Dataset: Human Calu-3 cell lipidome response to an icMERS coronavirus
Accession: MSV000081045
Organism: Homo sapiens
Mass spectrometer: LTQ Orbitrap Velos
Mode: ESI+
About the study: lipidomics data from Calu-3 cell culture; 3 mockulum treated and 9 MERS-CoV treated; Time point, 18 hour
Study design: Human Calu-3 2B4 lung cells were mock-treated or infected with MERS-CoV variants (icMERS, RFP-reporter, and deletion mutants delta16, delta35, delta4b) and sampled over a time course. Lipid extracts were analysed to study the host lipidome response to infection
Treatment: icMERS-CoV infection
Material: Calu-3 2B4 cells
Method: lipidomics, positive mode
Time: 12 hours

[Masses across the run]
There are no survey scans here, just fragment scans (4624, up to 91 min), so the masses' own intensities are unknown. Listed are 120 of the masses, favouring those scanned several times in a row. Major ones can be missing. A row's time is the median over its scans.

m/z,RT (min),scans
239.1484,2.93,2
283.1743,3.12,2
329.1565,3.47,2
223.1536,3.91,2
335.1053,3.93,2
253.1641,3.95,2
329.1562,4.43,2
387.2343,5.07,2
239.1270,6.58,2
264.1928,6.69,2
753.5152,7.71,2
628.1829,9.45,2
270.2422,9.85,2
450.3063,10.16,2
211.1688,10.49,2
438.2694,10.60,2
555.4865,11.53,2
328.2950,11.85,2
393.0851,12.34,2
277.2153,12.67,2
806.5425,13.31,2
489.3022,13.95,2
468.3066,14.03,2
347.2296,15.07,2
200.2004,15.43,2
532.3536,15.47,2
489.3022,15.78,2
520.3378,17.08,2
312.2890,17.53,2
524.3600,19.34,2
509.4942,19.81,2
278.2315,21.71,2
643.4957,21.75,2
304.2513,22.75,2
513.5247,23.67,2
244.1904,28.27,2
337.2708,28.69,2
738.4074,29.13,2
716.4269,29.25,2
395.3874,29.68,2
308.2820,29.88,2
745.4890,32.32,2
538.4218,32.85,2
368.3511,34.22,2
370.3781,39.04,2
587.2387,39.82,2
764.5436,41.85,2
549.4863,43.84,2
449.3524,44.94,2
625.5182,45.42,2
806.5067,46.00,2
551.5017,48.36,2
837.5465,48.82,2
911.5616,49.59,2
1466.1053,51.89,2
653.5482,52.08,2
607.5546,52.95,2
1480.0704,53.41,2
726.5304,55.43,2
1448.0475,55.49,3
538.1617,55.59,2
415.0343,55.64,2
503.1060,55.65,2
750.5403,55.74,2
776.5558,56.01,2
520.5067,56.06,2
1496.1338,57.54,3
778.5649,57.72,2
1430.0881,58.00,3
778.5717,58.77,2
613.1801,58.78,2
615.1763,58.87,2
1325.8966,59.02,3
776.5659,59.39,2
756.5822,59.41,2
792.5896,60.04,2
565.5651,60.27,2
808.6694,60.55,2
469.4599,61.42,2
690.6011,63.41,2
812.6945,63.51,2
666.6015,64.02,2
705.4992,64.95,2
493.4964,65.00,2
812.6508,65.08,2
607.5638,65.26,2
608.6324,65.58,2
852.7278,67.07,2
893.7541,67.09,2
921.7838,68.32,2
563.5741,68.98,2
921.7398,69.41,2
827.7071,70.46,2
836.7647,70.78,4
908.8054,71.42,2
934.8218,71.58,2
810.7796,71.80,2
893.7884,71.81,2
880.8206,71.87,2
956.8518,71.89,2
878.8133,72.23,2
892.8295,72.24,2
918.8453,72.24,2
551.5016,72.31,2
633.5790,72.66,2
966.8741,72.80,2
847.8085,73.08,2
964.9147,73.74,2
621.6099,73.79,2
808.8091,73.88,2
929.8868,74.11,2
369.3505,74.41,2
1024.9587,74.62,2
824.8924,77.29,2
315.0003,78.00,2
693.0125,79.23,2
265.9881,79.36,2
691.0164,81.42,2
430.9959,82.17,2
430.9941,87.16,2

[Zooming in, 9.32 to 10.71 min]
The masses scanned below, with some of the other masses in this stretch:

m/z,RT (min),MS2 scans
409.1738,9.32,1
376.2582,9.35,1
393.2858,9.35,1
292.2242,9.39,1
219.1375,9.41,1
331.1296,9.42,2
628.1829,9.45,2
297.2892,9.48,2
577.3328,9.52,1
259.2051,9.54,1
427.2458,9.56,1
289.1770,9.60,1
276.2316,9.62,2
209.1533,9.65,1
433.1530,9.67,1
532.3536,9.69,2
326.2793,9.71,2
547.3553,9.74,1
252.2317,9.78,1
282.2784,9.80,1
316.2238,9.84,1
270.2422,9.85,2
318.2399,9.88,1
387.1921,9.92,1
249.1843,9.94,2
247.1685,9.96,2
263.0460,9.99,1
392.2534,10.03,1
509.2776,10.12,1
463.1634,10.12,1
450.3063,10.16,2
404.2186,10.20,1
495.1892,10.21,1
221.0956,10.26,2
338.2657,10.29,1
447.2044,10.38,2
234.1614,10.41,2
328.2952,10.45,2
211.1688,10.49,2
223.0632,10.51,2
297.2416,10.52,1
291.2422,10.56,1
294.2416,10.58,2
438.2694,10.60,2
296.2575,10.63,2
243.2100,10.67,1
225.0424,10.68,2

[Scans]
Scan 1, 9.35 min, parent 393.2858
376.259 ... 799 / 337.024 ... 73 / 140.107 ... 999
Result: Ion formula probably C21H37N4O3+. This scan alone may not settle the call. (p = 0.58).
Peak assignments:
- 140.107 C8H14NO+
- 376.259 C21H34N3O3+ (loss of NH3)

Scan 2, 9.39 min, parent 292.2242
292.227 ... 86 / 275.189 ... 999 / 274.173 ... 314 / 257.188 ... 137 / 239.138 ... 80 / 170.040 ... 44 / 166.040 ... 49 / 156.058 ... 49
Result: Ion formula probably C16H31NNaO2+. Another ion of the same compound would help confirm this. Much of the strong signal is not assigned to this ion.

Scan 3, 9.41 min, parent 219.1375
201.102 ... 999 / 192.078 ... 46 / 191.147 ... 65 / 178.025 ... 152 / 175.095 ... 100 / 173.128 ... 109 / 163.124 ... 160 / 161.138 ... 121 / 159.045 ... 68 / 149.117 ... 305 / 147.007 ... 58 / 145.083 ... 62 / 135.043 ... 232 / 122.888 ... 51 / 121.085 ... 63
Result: Ion formula probably C14H19O2+. This scan alone may not settle the call. Much of the strong signal is not assigned to this ion.

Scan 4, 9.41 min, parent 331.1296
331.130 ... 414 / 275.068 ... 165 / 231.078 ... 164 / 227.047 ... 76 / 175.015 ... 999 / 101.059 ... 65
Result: Ion formula probably C15H24O6P+. (p = 0.50).
Peak assignments:
- 101.059 C5H9O2+
- 175.015 C6H8O4P+
- 227.047 C10H12O4P+
- 231.078 C10H16O4P+
- 275.068 C11H16O6P+ (loss of C4H8)
- 331.130 precursor
Chance of each structure for C15H23O6P [M+H]+:
- CCCCOP(=O)(OCC1(CO)COC1)Oc1ccccc1 (in silico), p=15%
- something else, p=85%

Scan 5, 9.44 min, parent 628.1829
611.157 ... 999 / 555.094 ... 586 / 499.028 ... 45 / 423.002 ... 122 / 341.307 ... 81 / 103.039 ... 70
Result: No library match. Formula candidates: C34H31ClN3O7+ 0.21; C25H33F3NO14+ 0.14. Precursor loses NH3 to 611.157. By mass alone: 103.039 C4H7O3+.

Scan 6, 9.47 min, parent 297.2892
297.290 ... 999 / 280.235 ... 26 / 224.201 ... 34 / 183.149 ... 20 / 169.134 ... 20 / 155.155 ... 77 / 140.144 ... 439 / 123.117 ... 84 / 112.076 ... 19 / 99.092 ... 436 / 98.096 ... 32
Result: Likely formula C18H36N2O ([M+H]+, ion C18H37N2O+). (p = 0.86).
Peak assignments:
- 98.096 C6H12N+
- 99.092 C5H11N2+
- 112.076 C6H10NO+
- 123.117 C9H15+
- 140.144 C9H18N+
- 155.155 C9H19N2+
- 169.134 C9H17N2O+
- 183.149 C10H19N2O+
- 224.201 C14H26NO+ (loss of C4H11N)
- 297.290 precursor
Chance of each structure for C18H36N2O [M+H]+:
- N-(2,2,6,6-tetramethylpiperidin-4-yl)nonanamide, CCCCCCCCC(=O)NC1CC(C)(C)NC(C)(C)C1, p=16%
- CC1(C)CC(OC2CC(C)(C)NC(C)(C)C2)CC(C)(C)N1, p=14%
- CC1(C)CCCC(C)(C)N1N1C(C)(C)CC(O)CC1(C)C, p=10%
- something else, p=60%

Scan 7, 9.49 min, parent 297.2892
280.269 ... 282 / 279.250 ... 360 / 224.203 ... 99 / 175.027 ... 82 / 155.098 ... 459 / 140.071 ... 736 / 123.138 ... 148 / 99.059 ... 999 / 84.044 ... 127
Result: Ion formula probably C18H37N2O+. Much of the strong signal is not assigned to this ion.

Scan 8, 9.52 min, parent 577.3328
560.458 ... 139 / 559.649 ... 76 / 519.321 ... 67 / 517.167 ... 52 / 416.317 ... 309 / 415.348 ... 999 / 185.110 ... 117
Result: Ion formula probably C30H50NaO9+. This scan alone may not settle the call.

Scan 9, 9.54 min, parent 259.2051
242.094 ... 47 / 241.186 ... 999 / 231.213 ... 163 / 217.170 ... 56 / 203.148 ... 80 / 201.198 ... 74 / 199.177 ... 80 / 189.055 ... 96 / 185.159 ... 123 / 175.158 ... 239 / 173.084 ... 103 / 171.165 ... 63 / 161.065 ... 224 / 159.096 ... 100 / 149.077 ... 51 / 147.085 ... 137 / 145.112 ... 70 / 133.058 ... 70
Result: Ion formula probably C18H27O+. This scan alone may not settle the call. Much of the strong signal is not assigned to this ion.

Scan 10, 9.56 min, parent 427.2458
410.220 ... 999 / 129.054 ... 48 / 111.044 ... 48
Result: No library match. Formula candidates: C18H39N2O7S+ 0.19; C20H36N4O4P+ 0.09. Precursor loses NH3 to 410.220.

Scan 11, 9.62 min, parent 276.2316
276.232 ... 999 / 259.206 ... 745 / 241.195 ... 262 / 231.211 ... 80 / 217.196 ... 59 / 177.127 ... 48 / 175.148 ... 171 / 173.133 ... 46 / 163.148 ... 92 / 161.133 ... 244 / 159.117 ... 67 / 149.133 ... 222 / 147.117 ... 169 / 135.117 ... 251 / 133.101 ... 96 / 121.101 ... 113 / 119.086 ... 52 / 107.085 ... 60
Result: Composition C18H30NO+; not identified further. (p = 0.98).
Peak assignments:
- 107.085 C8H11+
- 119.086 C9H11+
- 121.101 C9H13+
- 133.101 C10H13+
- 135.117 C10H15+
- 147.117 C11H15+
- 149.133 C11H17+
- 159.117 C12H15+
- 161.133 C12H17+
- 163.148 C12H19+
- 173.133 C13H17+
- 175.148 C13H19+
- 177.127 C12H17O+ (loss of C6H13N)
- 217.196 C16H25+ (loss of C2H5NO)
- 231.211 C17H27+ (loss of CH3NO)
- 241.195 C18H25+ (loss of H2O + NH3)
- 259.206 C18H27O+ (loss of NH3)
- 276.232 precursor

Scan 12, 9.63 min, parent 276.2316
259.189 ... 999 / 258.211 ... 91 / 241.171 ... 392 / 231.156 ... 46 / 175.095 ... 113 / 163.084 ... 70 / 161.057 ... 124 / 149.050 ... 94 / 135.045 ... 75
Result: Composition C18H30NO+; not identified further. This scan alone may not settle the call. Much of the strong signal is not assigned to this ion.

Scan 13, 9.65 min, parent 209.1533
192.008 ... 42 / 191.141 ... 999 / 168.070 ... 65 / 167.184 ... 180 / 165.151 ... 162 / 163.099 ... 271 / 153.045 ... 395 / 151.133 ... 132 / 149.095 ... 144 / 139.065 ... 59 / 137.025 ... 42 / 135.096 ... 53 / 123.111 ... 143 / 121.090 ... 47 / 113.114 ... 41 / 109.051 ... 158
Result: Composition C13H21O2+; not identified further. This scan alone may not settle the call. Much of the strong signal is not assigned to this ion.

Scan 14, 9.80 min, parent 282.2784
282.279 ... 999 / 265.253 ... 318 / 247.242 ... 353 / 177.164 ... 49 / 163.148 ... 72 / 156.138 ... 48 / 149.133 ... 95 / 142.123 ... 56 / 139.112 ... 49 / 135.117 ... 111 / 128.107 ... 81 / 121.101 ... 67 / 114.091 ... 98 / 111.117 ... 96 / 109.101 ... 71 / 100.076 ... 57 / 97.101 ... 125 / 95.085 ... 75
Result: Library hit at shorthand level: FA 18:1 amide | C18H35NO | [M+H]+. Double-bond position and branching are not determined. Compound class: fatty acid amide.
Peak assignments:
- 95.085 C7H11+
- 97.101 C7H13+
- 100.076 C5H10NO+
- 109.101 C8H13+
- 111.117 C8H15+
- 114.091 C6H12NO+
- 121.101 C9H13+
- 128.107 C7H14NO+
- 135.117 C10H15+
- 139.112 C9H15O+
- 142.123 C8H16NO+
- 149.133 C11H17+
- 156.138 C9H18NO+
- 247.242 C18H31+ (loss of H2O + NH3)
- 265.253 C18H33O+ (loss of NH3)
- 282.279 precursor

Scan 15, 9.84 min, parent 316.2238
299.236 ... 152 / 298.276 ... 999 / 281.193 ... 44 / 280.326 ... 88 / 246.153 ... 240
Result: Composition C18H31NNaO2+; not identified further. Another ion of the same compound would help confirm this. Much of the strong signal is not assigned to this ion.

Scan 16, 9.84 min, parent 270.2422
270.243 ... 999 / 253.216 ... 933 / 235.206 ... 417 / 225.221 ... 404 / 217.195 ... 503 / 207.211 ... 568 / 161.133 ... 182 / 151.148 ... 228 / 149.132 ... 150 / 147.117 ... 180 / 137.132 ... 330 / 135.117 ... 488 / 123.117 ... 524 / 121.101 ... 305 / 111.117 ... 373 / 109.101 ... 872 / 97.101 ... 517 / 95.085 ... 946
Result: Composition C16H32NO2+; not identified further. (p = 0.99).
Peak assignments:
- 95.085 C7H11+
- 97.101 C7H13+
- 109.101 C8H13+
- 111.117 C8H15+
- 121.101 C9H13+
- 123.117 C9H15+
- 135.117 C10H15+
- 137.132 C10H17+
- 147.117 C11H15+
- 151.148 C11H19+
- 207.211 C15H27+ (loss of CH5NO2)
- 217.195 C16H25+ (loss of 2 H2O + NH3)
- 225.221 C15H29O+ (loss of CH3NO)
- 235.206 C16H27O+ (loss of H2O + NH3)
- 253.216 C16H29O2+ (loss of NH3)
- 270.243 precursor

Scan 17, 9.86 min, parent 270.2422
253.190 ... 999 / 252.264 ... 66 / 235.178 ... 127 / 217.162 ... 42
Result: Composition C16H32NO2+; not identified further. Much of the strong signal is not assigned to this ion.

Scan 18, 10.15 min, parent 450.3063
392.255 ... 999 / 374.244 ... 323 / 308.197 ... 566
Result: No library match. No confident formula.

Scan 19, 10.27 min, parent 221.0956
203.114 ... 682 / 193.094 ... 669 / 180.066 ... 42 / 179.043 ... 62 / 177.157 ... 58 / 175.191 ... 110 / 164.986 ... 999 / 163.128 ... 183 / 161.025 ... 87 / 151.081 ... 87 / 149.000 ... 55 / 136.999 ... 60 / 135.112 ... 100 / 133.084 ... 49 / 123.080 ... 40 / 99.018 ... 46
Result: Composition C16H13O+; not identified further. This scan alone may not settle the call. Much of the strong signal is not assigned to this ion.

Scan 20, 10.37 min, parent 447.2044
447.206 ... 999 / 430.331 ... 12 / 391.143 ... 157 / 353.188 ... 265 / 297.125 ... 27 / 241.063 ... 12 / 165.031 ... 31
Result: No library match. Formula candidates: C21H37O6P2+ 0.31. Precursor loses C4H8 to 391.143.

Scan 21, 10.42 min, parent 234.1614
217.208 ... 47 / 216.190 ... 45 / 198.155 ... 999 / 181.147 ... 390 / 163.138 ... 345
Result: Ion formula probably C12H25ClNO+. This scan alone may not settle the call. Much of the strong signal is not assigned to this ion.

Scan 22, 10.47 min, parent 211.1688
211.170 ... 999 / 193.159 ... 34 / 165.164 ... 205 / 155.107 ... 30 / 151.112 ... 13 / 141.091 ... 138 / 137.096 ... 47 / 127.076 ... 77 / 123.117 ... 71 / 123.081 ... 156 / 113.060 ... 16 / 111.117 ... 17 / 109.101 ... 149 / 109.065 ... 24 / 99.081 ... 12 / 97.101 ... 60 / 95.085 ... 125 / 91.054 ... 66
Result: Likely formula C13H22O2 ([M+H]+, ion C13H23O2+). (p = 0.97).
Peak assignments:
- 91.054 C7H7+
- 95.085 C7H11+
- 97.101 C7H13+
- 99.081 C6H11O+
- 109.065 C7H9O+
- 109.101 C8H13+
- 111.117 C8H15+
- 113.060 C6H9O2+ (loss of C7H14)
- 123.081 C8H11O+ (loss of C5H12O)
- 123.117 C9H15+ (loss of C4H8O2)
- 127.076 C7H11O2+ (loss of C6H12)
- 137.096 C9H13O+ (loss of C4H10O)
- 141.091 C8H13O2+ (loss of C5H10)
- 151.112 C10H15O+ (loss of C3H8O)
- 155.107 C9H15O2+ (loss of C4H8)
- 165.164 C12H21+ (loss of CH2O2)
- 193.159 C13H21O+ (loss of H2O)
- 211.170 precursor
Chance of each structure for C13H22O2 [M+H]+:
- 2-heptyl-3,4-dimethyl-2H-furan-5-one, CCCCCCCC1OC(=O)C(C)=C1C, p=18%
- 5-methyl-3-(5-methylheptyl)furan-2(5H)-one, CCC(C)CCCCC1=CC(C)OC1=O, p=7%
- something else, p=75%

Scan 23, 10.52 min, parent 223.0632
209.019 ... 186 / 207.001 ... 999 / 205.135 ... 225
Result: Likely siloxane background ion. This scan alone may not settle the call. (p = 0.93)

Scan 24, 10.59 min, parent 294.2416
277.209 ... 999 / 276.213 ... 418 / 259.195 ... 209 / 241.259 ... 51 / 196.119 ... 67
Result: Composition C18H32NO2+; not identified further. This scan alone may not settle the call. Much of the strong signal is not assigned to this ion.

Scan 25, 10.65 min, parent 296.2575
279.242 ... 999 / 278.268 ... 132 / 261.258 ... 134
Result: Ion formula probably C18H34NO2+. Another ion of the same compound would help confirm this. Much of the strong signal is not assigned to this ion.

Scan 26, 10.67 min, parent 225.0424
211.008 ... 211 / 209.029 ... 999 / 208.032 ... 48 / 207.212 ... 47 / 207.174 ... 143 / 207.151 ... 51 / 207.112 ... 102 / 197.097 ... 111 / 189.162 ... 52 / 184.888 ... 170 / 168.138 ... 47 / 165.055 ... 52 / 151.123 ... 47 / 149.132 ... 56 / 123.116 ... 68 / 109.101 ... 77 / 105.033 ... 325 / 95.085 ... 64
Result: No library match. No confident formula.

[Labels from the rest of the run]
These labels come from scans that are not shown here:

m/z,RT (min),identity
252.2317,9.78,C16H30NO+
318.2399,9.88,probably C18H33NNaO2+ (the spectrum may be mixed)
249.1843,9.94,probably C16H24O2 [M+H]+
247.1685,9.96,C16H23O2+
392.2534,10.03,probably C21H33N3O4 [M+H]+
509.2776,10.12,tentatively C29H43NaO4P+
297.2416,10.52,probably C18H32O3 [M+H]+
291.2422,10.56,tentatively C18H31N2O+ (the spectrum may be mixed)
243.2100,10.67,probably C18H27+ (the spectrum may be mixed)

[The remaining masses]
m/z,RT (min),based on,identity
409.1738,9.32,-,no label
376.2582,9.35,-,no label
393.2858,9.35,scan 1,tentatively C21H37N4O3+
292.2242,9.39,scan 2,tentatively C16H31NNaO2+ (the spectrum may be mixed)
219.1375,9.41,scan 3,tentatively C14H19O2+ (the spectrum may be mixed)
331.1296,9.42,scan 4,tentatively C15H24O6P+
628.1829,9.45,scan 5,no label
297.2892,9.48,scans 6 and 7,probably C18H36N2O [M+H]+
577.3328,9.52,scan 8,tentatively C30H50NaO9+
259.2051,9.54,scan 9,tentatively C18H27O+ (the spectrum may be mixed)
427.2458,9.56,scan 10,no label
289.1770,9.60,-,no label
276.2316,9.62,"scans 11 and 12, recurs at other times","C18H30NO+ (perhaps background, or a peak's tail)"
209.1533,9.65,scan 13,probably C13H21O2+ (the spectrum may be mixed)
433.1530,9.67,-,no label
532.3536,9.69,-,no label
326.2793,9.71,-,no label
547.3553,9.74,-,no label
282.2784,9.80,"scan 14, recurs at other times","putatively FA 18:1 amide, C18H35NO [M+H]+, usually a lab contaminant (perhaps background, or a peak's tail)"
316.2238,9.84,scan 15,probably C18H31NNaO2+ (the spectrum may be mixed)
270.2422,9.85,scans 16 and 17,C16H32NO2+
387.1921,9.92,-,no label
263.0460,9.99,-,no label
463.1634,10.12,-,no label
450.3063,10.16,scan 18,no label
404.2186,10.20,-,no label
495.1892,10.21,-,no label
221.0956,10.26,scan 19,probably C16H13O+ (the spectrum may be mixed)
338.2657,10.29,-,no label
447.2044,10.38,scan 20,no label
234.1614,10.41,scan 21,tentatively C12H25ClNO+ (the spectrum may be mixed)
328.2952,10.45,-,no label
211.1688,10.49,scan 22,probably C13H22O2 [M+H]+
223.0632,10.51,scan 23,probably a siloxane background ion
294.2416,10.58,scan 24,probably C18H32NO2+ (the spectrum may be mixed)
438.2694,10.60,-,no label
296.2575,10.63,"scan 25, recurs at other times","tentatively C18H34NO2+ (the spectrum may be mixed) (perhaps background, or a peak's tail)"
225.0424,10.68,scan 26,no label